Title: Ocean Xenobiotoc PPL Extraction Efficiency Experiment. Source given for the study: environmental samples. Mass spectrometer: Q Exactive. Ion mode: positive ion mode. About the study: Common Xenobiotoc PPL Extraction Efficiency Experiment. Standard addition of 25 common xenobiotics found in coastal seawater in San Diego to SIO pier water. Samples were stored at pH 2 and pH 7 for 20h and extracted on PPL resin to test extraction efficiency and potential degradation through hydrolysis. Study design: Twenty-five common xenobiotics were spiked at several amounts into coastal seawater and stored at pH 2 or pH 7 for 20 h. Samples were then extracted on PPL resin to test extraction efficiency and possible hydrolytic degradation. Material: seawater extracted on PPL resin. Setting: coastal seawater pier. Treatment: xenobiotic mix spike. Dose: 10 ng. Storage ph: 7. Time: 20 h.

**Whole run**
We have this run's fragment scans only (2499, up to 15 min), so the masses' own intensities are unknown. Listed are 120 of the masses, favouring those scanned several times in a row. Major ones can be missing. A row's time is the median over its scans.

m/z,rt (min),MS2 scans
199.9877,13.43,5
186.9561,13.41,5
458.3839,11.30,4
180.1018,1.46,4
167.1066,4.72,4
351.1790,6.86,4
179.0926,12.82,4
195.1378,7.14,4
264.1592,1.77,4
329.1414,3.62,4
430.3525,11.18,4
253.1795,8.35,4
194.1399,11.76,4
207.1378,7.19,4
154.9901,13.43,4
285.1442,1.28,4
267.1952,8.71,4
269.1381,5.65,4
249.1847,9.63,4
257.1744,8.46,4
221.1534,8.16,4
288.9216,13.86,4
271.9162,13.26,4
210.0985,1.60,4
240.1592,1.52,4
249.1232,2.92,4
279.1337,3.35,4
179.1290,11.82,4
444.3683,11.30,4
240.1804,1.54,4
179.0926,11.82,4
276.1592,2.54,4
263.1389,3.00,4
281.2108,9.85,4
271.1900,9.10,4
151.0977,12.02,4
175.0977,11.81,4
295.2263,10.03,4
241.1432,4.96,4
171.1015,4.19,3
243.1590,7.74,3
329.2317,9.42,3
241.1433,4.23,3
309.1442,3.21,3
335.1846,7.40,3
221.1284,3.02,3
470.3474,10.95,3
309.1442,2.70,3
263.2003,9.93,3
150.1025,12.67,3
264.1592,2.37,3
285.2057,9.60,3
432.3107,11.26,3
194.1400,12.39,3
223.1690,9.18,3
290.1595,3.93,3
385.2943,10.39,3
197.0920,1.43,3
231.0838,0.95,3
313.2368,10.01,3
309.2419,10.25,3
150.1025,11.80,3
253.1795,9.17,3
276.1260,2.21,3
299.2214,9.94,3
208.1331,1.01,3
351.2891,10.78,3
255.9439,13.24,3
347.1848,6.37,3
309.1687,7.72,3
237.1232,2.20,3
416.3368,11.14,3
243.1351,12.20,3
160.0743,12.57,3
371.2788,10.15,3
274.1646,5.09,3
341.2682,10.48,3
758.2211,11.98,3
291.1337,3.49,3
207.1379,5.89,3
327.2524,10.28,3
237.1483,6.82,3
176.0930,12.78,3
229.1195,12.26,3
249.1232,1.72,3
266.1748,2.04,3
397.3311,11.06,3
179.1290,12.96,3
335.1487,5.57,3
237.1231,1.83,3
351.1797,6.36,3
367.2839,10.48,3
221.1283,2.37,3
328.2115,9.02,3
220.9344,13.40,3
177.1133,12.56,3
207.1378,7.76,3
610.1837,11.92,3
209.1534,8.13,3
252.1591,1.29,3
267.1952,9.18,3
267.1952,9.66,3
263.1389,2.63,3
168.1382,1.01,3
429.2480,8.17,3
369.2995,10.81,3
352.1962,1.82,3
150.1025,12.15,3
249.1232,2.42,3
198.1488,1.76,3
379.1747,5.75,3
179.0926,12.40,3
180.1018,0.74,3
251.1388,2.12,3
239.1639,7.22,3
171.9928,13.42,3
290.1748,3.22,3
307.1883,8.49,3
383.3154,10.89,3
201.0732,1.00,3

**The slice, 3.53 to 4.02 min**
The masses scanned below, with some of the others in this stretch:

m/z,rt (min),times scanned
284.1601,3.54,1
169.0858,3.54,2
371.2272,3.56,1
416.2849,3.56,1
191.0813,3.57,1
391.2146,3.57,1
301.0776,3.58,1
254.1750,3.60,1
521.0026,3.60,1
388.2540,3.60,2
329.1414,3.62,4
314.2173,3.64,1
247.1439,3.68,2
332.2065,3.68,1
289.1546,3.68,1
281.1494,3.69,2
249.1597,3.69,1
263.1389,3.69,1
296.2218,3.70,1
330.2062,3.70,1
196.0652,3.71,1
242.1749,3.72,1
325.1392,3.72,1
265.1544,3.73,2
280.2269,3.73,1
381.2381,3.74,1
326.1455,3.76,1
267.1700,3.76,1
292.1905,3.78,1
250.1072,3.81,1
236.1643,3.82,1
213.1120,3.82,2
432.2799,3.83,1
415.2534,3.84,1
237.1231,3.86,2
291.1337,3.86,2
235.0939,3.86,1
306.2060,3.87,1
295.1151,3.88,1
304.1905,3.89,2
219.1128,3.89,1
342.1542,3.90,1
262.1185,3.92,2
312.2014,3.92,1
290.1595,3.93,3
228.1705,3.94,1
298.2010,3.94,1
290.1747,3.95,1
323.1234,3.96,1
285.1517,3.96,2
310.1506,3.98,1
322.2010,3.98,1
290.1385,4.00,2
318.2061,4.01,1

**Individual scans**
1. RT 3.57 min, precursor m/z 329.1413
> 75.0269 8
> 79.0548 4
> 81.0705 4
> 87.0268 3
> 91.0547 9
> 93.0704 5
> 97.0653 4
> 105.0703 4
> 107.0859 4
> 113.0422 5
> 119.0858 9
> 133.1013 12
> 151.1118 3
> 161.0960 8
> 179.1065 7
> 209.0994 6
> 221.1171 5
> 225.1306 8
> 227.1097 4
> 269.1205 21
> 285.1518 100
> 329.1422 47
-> Best formula C16H24O5S as [M+H]+; not identified further.
Peak assignments:
329.1422 precursor
285.1518 C15H25O3S+ (CO2 lost)
269.1205 C14H21O3S+ (C2H4O2 lost)
225.1306 C13H21OS+ (C3H4O4 lost)
221.1171 C13H17O3+ (C3H8O2S lost)
209.0994 C12H17OS+ (C4H8O4 lost)
179.1065 C11H15O2+ (C5H10O3S lost)
161.0960 C11H13O+ (C5H12O4S lost)
119.0858 C9H11+
113.0422 C6H9S+
107.0859 C8H11+
93.0704 C7H9+
91.0547 C7H7+
81.0705 C6H9+
79.0548 C6H7+
75.0269 C3H7S+

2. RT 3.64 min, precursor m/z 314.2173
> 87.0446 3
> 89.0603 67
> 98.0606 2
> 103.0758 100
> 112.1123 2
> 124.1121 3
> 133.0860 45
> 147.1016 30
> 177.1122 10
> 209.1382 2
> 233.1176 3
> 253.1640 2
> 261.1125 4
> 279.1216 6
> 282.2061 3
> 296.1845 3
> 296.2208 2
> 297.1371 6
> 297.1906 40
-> Likely formula C13H28O7 ([M+NH4]+, ion C13H32NO7+).
Peak assignments:
297.1906 C13H29O7+ (NH3 lost)
147.1016 C7H15O3+
103.0758 C5H11O2+
89.0603 C4H9O2+
Candidates for C13H28O7 [M+NH4]+, with the chance of each:
46% hexaethylene glycol monomethyl ether, COCCOCCOCCOCCOCCOCCO
54% none of these

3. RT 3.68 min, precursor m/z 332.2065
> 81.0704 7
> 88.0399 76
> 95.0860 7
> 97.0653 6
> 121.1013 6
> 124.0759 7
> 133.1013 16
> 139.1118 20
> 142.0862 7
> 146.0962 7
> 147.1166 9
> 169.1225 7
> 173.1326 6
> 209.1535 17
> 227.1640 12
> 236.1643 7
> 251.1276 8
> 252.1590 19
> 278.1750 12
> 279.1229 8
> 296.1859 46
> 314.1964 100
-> Likely formula C16H29NO6 ([M+H]+, ion C16H30NO6+).
Peak assignments:
314.1964 C16H28NO5+ (H2O lost)
296.1859 C16H26NO4+ (2 H2O lost)
278.1750 C16H24NO3+ (3 H2O lost)
252.1590 C14H22NO3+
251.1276 C14H19O4+
236.1643 C14H22NO2+
227.1640 C13H23O3+ (C3H7NO3 lost)
209.1535 C13H21O2+ (C3H9NO4 lost)
173.1326 C13H17+
169.1225 C10H17O2+ (C6H13NO4 lost)
147.1166 C11H15+
146.0962 C10H12N+
142.0862 C7H12NO2+ (C9H18O4 lost)
139.1118 C9H15O+ (C7H15NO5 lost)
124.0759 C7H10NO+
97.0653 C6H9O+
95.0860 C7H11+
88.0399 C3H6NO2+
81.0704 C6H9+

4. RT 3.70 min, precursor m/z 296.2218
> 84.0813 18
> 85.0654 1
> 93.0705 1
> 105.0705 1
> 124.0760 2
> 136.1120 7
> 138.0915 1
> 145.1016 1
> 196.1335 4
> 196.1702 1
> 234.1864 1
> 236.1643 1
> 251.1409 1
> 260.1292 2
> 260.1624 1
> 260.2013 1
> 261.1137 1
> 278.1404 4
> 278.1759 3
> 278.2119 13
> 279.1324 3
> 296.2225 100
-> Tentative composition C17H30NO3+.
Peak assignments:
296.2225 precursor
278.2119 C17H28NO2+ (H2O lost)
260.2013 C17H26NO+ (2 H2O lost)
236.1643 C14H22NO2+ (C3H8O lost)
234.1864 C15H24NO+ (C2H6O2 lost)
196.1702 C12H22NO+ (C5H8O2 lost)
196.1335 C11H18NO2+ (C6H12O lost)
145.1016 C11H13+
138.0915 C8H12NO+ (C9H18O2 lost)
136.1120 C9H14N+ (C8H16O3 lost)
124.0760 C7H10NO+ (C10H20O2 lost)
105.0705 C8H9+ (C9H21NO3 lost)
93.0705 C7H9+
85.0654 C5H9O+
84.0813 C5H10N+

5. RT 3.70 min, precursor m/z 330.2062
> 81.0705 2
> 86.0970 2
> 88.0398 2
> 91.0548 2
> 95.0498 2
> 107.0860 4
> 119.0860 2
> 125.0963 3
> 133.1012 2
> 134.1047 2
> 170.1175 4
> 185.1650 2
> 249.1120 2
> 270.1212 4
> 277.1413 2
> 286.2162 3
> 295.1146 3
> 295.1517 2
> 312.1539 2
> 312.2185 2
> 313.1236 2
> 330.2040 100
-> Precursor loses CO2 to 286.2162. By mass alone: 170.1175 C9H16NO2+, 125.0963 C8H13O+, 119.0860 C9H11+, 107.0860 C8H11+, 95.0498 C6H7O+, 91.0548 C7H7+, 88.0398 C3H6NO2+, 86.0970 C5H12N+, 81.0705 C6H9+. Commonly read as 91.0548 (benzyl or tropylium), 86.0970 (leucine or isoleucine immonium), though other structures fit. No confident formula. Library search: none.

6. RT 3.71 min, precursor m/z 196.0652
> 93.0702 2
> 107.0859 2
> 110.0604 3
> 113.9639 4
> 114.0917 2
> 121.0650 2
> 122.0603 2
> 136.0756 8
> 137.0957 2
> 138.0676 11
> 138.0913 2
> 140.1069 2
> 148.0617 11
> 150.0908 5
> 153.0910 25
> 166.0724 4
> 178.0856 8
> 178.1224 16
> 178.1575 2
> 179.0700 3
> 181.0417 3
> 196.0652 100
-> Likely formula C7H9N5S ([M+H]+, ion C7H10N5S+).

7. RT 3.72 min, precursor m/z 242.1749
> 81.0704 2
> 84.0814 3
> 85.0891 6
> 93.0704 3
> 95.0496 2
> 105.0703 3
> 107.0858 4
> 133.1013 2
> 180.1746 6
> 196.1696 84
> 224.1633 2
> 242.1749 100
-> Likely formula C13H23NO3 ([M+H]+, ion C13H24NO3+).
Peak assignments:
242.1749 precursor
196.1696 C12H22NO+ (CH2O2 lost)
180.1746 C12H22N+ (CH2O3 lost)
107.0858 C8H11+ (C5H13NO3 lost)

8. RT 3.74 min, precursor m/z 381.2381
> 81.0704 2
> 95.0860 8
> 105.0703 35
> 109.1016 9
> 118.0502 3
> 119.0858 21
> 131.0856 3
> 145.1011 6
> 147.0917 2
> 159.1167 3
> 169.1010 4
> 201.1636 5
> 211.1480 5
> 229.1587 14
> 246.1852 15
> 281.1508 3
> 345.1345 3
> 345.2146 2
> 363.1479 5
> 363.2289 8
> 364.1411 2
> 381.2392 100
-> Level 4: C20H32N2O5 | [M+H]+.
Peak assignments:
381.2392 precursor
363.2289 C20H31N2O4+ (H2O lost)
281.1508 C14H21N2O4+ (C6H12O lost)
246.1852 C16H24NO+ (C4H9NO4 lost)
229.1587 C16H21O+ (C4H12N2O4 lost)
201.1636 C15H21+ (C5H12N2O5 lost)
169.1010 C13H13+
159.1167 C12H15+
147.0917 C9H11N2+
145.1011 C11H13+
131.0856 C10H11+
119.0858 C9H11+
118.0502 C4H8NO3+
109.1016 C8H13+
105.0703 C8H9+
95.0860 C7H11+
81.0704 C6H9+

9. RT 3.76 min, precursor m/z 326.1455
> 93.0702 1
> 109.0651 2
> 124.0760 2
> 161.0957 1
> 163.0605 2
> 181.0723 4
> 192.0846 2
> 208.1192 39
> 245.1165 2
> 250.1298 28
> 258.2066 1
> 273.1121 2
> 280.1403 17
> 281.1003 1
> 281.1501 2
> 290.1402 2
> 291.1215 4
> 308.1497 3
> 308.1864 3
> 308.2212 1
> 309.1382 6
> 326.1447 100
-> Precursor loses CH2O2 to 280.1403. By mass alone: 124.0760 C7H10NO+. No confident formula. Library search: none.

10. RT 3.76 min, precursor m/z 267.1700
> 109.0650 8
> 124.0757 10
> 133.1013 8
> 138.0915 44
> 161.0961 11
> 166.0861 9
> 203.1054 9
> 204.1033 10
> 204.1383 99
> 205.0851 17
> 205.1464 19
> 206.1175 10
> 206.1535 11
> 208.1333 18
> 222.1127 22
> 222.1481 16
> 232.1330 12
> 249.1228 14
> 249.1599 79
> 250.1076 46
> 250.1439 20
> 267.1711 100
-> Composition C14H23N2O3+; not identified further.
Peak assignments:
267.1711 precursor
250.1439 C14H20NO3+ (NH3 lost)
249.1599 C14H21N2O2+ (H2O lost)
232.1330 C14H18NO2+ (H2O + NH3 lost)
222.1127 C12H16NO3+ (C2H7N lost)
208.1333 C12H18NO2+ (C2H5NO lost)
206.1535 C13H20NO+ (CH3NO2 lost)
206.1175 C12H16NO2+ (C2H7NO lost)
205.1464 C13H19NO+•
204.1383 C13H18NO+ (CH5NO2 lost)
204.1033 C12H14NO2+
166.0861 C9H12NO2+ (C5H11NO lost)
161.0961 C11H13O+ (C3H10N2O2 lost)
138.0915 C8H12NO+ (C6H11NO2 lost)
124.0757 C7H10NO+ (C7H13NO2 lost)
109.0650 C7H9O+ (C7H14N2O2 lost)

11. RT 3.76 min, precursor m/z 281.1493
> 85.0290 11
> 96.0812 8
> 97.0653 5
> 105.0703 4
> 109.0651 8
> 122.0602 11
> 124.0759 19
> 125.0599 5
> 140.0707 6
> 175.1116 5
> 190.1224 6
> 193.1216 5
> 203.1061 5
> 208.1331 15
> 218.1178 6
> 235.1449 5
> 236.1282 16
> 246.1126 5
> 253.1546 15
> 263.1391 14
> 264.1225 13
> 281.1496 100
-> Composition C14H21N2O4+; not identified further.
Peak assignments:
281.1496 precursor
263.1391 C14H19N2O3+ (H2O lost)
253.1546 C13H21N2O3+ (CO lost)
246.1126 C14H16NO3+ (H2O + NH3 lost)
236.1282 C13H18NO3+ (CH3NO lost)
235.1449 C13H19N2O2+ (CH2O2 lost)
218.1178 C13H16NO2+ (CH5NO2 lost)
208.1331 C12H18NO2+ (C2H3NO2 lost)
190.1224 C12H16NO+ (C2H5NO3 lost)
175.1116 C12H15O+ (C2H6N2O3 lost)
140.0707 C7H10NO2+ (C7H11NO2 lost)
125.0599 C7H9O2+ (C7H12N2O2 lost)
124.0759 C7H10NO+ (C7H11NO3 lost)
122.0602 C7H8NO+ (C7H13NO3 lost)
109.0651 C7H9O+ (C7H12N2O3 lost)
105.0703 C8H9+ (C6H12N2O4 lost)
97.0653 C6H9O+ (C8H12N2O3 lost)
96.0812 C6H10N+ (C8H11NO4 lost)
85.0290 C4H5O2+ (C10H16N2O2 lost)

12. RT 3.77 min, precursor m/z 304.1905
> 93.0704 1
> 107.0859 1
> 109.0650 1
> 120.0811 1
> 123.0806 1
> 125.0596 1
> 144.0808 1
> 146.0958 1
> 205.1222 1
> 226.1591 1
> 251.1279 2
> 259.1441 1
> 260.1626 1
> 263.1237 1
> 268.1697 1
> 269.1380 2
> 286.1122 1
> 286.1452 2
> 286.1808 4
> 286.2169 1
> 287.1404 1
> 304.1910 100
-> Tentative composition C18H26NO3+.
Peak assignments:
304.1910 precursor
286.1808 C18H24NO2+ (H2O lost)
268.1697 C18H22NO+ (2 H2O lost)
226.1591 C16H20N+ (C2H6O3 lost)
205.1222 C13H17O2+ (C5H9NO lost)
146.0958 C10H12N+ (C8H14O3 lost)
144.0808 C10H10N+ (C8H16O3 lost)
125.0596 C7H9O2+ (C11H17NO lost)
120.0811 C8H10N+ (C10H16O3 lost)
109.0650 C7H9O+ (C11H17NO2 lost)
107.0859 C8H11+ (C10H15NO3 lost)
93.0704 C7H9+

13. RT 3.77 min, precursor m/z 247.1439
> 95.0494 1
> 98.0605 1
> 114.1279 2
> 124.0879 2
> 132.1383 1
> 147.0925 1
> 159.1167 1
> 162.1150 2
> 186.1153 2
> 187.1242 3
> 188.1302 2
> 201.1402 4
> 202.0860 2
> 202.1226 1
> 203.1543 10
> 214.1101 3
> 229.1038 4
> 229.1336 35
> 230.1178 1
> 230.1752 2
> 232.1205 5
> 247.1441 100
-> Composition C14H19N2O2+; not identified further.
Peak assignments:
247.1441 precursor
232.1205 C13H16N2O2+•
230.1178 C14H16NO2+ (NH3 lost)
229.1336 C14H17N2O+ (H2O lost)
203.1543 C13H19N2+ (CO2 lost)
202.1226 C13H16NO+ (CH3NO lost)
202.0860 C12H12NO2+ (C2H7N lost)
187.1242 C12H15N2+ (C2H4O2 lost)

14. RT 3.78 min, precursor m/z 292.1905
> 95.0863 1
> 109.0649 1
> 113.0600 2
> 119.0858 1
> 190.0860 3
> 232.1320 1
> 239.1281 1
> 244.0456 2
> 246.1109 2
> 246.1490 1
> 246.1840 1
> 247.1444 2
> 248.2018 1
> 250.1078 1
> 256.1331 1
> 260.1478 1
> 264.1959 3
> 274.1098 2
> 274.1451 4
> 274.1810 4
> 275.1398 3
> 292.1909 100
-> Tentative composition C17H26NO3+.
Peak assignments:
292.1909 precursor
274.1810 C17H24NO2+ (H2O lost)
264.1959 C16H26NO2+ (CO lost)
248.2018 C16H26NO+ (CO2 lost)
246.1490 C15H20NO2+ (C2H6O lost)
190.0860 C11H12NO2+ (C6H14O lost)
119.0858 C9H11+ (C8H15NO3 lost)
113.0600 C6H9O2+ (C11H17NO lost)
109.0649 C7H9O+ (C10H17NO2 lost)
95.0863 C7H11+ (C10H15NO3 lost)

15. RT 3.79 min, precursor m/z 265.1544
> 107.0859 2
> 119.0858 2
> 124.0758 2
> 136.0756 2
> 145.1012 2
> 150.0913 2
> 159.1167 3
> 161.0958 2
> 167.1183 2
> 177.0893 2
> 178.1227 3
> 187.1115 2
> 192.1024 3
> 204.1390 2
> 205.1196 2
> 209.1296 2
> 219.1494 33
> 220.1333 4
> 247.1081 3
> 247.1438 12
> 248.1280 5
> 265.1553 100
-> Composition C14H21N2O3+; not identified further.
Peak assignments:
265.1553 precursor
248.1280 C14H18NO3+ (NH3 lost)
247.1438 C14H19N2O2+ (H2O lost)
220.1333 C13H18NO2+ (CH3NO lost)
219.1494 C13H19N2O+ (CH2O2 lost)
209.1296 C11H17N2O2+ (C3H4O lost)
204.1390 C13H18NO+ (CH3NO2 lost)
192.1024 C11H14NO2+ (C3H7NO lost)
187.1115 C13H15O+ (CH6N2O2 lost)
178.1227 C11H16NO+ (C3H5NO2 lost)
167.1183 C9H15N2O+ (C5H6O2 lost)
161.0958 C11H13O+ (C3H8N2O2 lost)
159.1167 C12H15+ (C2H6N2O3 lost)
150.0913 C9H12NO+ (C5H9NO2 lost)
145.1012 C11H13+ (C3H8N2O3 lost)
136.0756 C8H10NO+ (C6H11NO2 lost)
124.0758 C7H10NO+ (C7H11NO2 lost)
119.0858 C9H11+ (C5H10N2O3 lost)
107.0859 C8H11+ (C6H10N2O3 lost)

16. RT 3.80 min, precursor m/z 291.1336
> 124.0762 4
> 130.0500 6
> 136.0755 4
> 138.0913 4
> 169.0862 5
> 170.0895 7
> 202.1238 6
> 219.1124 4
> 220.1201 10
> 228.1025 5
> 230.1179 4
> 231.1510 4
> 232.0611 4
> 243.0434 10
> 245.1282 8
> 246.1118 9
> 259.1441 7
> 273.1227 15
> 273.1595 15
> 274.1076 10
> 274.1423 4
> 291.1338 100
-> Composition C15H19N2O4+; not identified further.
Peak assignments:
291.1338 precursor
274.1076 C15H16NO4+ (NH3 lost)
245.1282 C14H17N2O2+ (CH2O2 lost)
232.0611 C12H10NO4+ (C3H9N lost)
230.1179 C14H16NO2+ (CH3NO2 lost)
228.1025 C14H14NO2+ (CH5NO2 lost)
220.1201 C12H16N2O2+•
219.1124 C12H15N2O2+ (C3H4O2 lost)
202.1238 C13H16NO+ (C2H3NO3 lost)
169.0862 C9H13O3+ (C6H6N2O lost)
138.0913 C8H12NO+ (C7H7NO3 lost)
136.0755 C8H10NO+ (C7H9NO3 lost)
130.0500 C5H8NO3+ (C10H11NO lost)
124.0762 C7H10NO+ (C8H9NO3 lost)

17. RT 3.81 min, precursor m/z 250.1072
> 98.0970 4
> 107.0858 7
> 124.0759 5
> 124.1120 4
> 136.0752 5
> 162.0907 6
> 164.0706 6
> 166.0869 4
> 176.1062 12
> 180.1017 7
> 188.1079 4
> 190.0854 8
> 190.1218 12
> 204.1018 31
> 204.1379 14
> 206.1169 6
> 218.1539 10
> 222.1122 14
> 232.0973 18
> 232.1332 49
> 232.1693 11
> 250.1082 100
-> Composition C13H16NO4+; not identified further.

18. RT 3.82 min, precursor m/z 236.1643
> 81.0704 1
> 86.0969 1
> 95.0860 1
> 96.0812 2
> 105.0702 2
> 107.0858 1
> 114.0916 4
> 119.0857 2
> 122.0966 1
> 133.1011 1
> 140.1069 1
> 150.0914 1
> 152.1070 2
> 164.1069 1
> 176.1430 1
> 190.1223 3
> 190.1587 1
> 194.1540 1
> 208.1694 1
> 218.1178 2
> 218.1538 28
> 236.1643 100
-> Composition C14H22NO2+; not identified further.
Peak assignments:
236.1643 precursor
218.1538 C14H20NO+ (H2O lost)
208.1694 C13H22NO+ (CO lost)
194.1540 C12H20NO+ (C2H2O lost)
190.1587 C13H20N+ (CH2O2 lost)
190.1223 C12H16NO+ (C2H6O lost)
152.1070 C9H14NO+ (C5H8O lost)
119.0857 C9H11+ (C5H11NO2 lost)
114.0916 C6H12NO+ (C8H10O lost)
105.0702 C8H9+ (C6H13NO2 lost)
96.0812 C6H10N+ (C8H12O2 lost)
95.0860 C7H11+ (C7H11NO2 lost)

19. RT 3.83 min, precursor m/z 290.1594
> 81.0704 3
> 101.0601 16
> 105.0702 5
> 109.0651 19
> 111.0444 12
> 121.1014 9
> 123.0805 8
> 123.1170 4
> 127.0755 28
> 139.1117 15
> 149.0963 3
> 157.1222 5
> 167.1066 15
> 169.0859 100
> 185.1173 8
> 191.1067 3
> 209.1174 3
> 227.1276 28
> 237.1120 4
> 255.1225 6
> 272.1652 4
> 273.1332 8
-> Composition C13H24NO6+; not identified further.
Peak assignments:
273.1332 C13H21O6+ (NH3 lost)
255.1225 C13H19O5+ (H2O + NH3 lost)
237.1120 C13H17O4+ (2 H2O + NH3 lost)
227.1276 C12H19O4+ (CH5NO2 lost)
185.1173 C10H17O3+ (C3H7NO3 lost)
169.0859 C9H13O3+ (C4H11NO3 lost)
167.1066 C10H15O2+ (C3H9NO4 lost)
157.1222 C9H17O2+ (C4H7NO4 lost)
139.1117 C9H15O+ (C4H9NO5 lost)
127.0755 C7H11O2+ (C6H13NO4 lost)
111.0444 C6H7O2+ (C7H17NO4 lost)
109.0651 C7H9O+ (C6H15NO5 lost)
105.0702 C8H9+
101.0601 C5H9O2+ (C8H15NO4 lost)

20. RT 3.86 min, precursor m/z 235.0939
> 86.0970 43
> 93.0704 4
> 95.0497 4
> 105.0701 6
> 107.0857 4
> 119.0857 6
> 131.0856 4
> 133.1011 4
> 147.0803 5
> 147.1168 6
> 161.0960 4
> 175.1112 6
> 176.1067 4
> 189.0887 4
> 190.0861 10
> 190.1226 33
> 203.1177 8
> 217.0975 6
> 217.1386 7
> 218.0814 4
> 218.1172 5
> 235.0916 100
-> By mass alone: 119.0857 C9H11+, 107.0857 C8H11+, 105.0701 C8H9+, 95.0497 C6H7O+, 93.0704 C7H9+. No confident formula. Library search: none.

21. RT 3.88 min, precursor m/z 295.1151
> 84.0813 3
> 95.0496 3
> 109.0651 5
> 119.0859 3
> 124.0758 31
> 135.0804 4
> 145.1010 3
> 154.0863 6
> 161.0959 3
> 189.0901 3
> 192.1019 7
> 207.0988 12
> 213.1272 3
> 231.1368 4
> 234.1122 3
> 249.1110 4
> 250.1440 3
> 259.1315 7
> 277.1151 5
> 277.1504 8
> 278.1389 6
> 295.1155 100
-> Precursor loses CH2O2 to 249.1110. By mass alone: 154.0863 C8H12NO2+, 145.1010 C11H13+, 135.0804 C9H11O+, 124.0758 C7H10NO+, 119.0859 C9H11+, 109.0651 C7H9O+, 95.0496 C6H7O+, 84.0813 C5H10N+. No confident formula. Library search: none.

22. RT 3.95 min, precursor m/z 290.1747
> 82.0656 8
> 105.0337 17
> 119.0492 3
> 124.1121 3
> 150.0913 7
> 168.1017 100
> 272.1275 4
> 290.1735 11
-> Tentative composition C17H24NO3+.
Peak assignments:
290.1735 precursor
168.1017 C9H14NO2+ (C8H10O lost)
150.0913 C9H12NO+ (C8H12O2 lost)
105.0337 C7H5O+ (C10H19NO2 lost)
82.0656 C5H8N+

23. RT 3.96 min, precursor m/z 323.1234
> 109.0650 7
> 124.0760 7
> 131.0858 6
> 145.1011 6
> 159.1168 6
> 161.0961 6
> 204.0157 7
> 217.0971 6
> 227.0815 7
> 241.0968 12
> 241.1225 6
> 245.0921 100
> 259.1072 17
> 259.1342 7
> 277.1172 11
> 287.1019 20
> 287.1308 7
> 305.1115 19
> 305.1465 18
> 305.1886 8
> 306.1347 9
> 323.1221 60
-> Precursor loses CH2O2 + H2O to 259.1072. Formula candidates: C15H19N2O6+, score 0.88. Top candidate: [M+H]+ of C15H18N2O6. Under C15H19N2O6+: assigned ions: 245.0921 C13H13N2O3+, 241.0968 C14H13N2O2+, 227.0815 C13H11N2O2+, 217.0971 C12H13N2O2+, 161.0961 C11H13O+, 159.1168 C12H15+, 145.1011 C11H13+, 131.0858 C10H11+, 124.0760 C7H10NO+, 109.0650 C7H9O+. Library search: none.

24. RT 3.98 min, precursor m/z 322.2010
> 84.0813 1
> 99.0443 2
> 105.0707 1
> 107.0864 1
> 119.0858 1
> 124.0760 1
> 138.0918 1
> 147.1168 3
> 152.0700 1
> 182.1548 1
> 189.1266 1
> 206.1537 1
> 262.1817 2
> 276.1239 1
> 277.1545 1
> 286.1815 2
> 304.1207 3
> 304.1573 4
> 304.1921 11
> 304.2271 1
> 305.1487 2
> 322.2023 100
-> Likely formula C18H27NO4 ([M+H]+, ion C18H28NO4+).
Peak assignments:
322.2023 precursor
304.1921 C18H26NO3+ (H2O lost)
286.1815 C18H24NO2+ (2 H2O lost)
206.1537 C13H20NO+ (C5H8O3 lost)
182.1548 C11H20NO+ (C7H8O3 lost)
152.0700 C8H10NO2+ (C10H18O2 lost)
147.1168 C11H15+ (C7H13NO4 lost)
138.0918 C8H12NO+ (C10H16O3 lost)
124.0760 C7H10NO+ (C11H18O3 lost)
119.0858 C9H11+
107.0864 C8H11+
105.0707 C8H9+
99.0443 C5H7O2+
84.0813 C5H10N+
Candidates for C18H27NO4 [M+H]+, with the chance of each:
29% CC12CCC3C(CCC(=O)C3(C)CCC(=O)O)C1CCC(=O)N2
71% none of these

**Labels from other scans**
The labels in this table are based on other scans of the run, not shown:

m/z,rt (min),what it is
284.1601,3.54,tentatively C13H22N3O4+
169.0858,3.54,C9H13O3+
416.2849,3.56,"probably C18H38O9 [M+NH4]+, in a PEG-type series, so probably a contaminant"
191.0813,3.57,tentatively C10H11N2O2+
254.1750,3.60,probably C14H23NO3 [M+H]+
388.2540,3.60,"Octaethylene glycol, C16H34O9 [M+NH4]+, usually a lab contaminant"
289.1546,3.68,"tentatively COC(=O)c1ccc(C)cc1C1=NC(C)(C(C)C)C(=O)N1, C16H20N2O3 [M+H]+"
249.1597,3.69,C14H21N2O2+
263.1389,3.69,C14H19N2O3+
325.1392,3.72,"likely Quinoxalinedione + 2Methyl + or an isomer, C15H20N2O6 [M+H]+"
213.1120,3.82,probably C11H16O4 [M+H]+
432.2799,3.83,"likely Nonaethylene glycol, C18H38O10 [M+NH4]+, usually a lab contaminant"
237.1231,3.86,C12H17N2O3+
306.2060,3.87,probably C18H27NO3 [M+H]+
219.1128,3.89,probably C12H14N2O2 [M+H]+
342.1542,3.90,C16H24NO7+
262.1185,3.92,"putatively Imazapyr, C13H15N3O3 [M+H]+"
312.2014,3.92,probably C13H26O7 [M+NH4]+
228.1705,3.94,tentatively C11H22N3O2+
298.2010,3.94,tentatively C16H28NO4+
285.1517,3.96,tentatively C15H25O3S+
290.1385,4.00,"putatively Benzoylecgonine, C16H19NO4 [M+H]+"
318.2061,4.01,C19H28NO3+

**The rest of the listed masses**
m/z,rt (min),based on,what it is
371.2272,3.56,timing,"probably [M+H]+ of the molecule that gives 388.2540 (Octaethylene glycol), usually a lab contaminant"
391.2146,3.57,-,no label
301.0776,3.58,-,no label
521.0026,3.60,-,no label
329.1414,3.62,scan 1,probably C16H24O5S [M+H]+
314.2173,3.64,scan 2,probably C13H28O7 [M+NH4]+
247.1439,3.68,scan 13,C14H19N2O2+
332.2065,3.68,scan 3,probably C16H29NO6 [M+H]+
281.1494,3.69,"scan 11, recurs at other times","C14H21N2O4+ (perhaps background, or a peak's tail)"
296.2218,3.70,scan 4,tentatively C17H30NO3+
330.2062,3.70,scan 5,no label
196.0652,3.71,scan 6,probably C7H9N5S [M+H]+
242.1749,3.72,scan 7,probably C13H23NO3 [M+H]+
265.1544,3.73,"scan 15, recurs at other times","C14H21N2O3+ (perhaps background, or a peak's tail)"
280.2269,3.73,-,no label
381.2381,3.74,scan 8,probably C20H32N2O5 [M+H]+
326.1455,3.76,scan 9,no label
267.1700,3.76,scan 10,C14H23N2O3+
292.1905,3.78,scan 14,tentatively C17H26NO3+
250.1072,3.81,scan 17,probably C13H16NO4+
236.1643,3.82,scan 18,C14H22NO2+
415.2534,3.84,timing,"probably [M+H]+ of the molecule that gives 432.2799 (likely Nonaethylene glycol), usually a lab contaminant"
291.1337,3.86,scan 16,C15H19N2O4+
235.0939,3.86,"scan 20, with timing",probably [M+Na]+ of the molecule that gives 213.1120 (C11H16O4)
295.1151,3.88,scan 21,no label
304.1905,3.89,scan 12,tentatively C18H26NO3+
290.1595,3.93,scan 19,C13H24NO6+
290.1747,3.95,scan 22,tentatively C17H24NO3+
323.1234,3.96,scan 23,no label
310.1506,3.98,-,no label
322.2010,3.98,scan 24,probably C18H27NO4 [M+H]+

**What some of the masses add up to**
- At 3.60 min, 2 masses probably come from one molecule, Octaethylene glycol (C16H34O9), usually a lab contaminant: 388.2540 [M+NH4]+ and 371.2272 [M+H]+.
- At 3.82 min, 2 masses probably come from one molecule, C11H16O4: 213.1120 [M+H]+ and 235.0939 [M+Na]+.
- At 3.83 min, 2 masses probably come from one molecule, likely Nonaethylene glycol (C18H38O10), usually a lab contaminant: 432.2799 [M+NH4]+ and 415.2534 [M+H]+.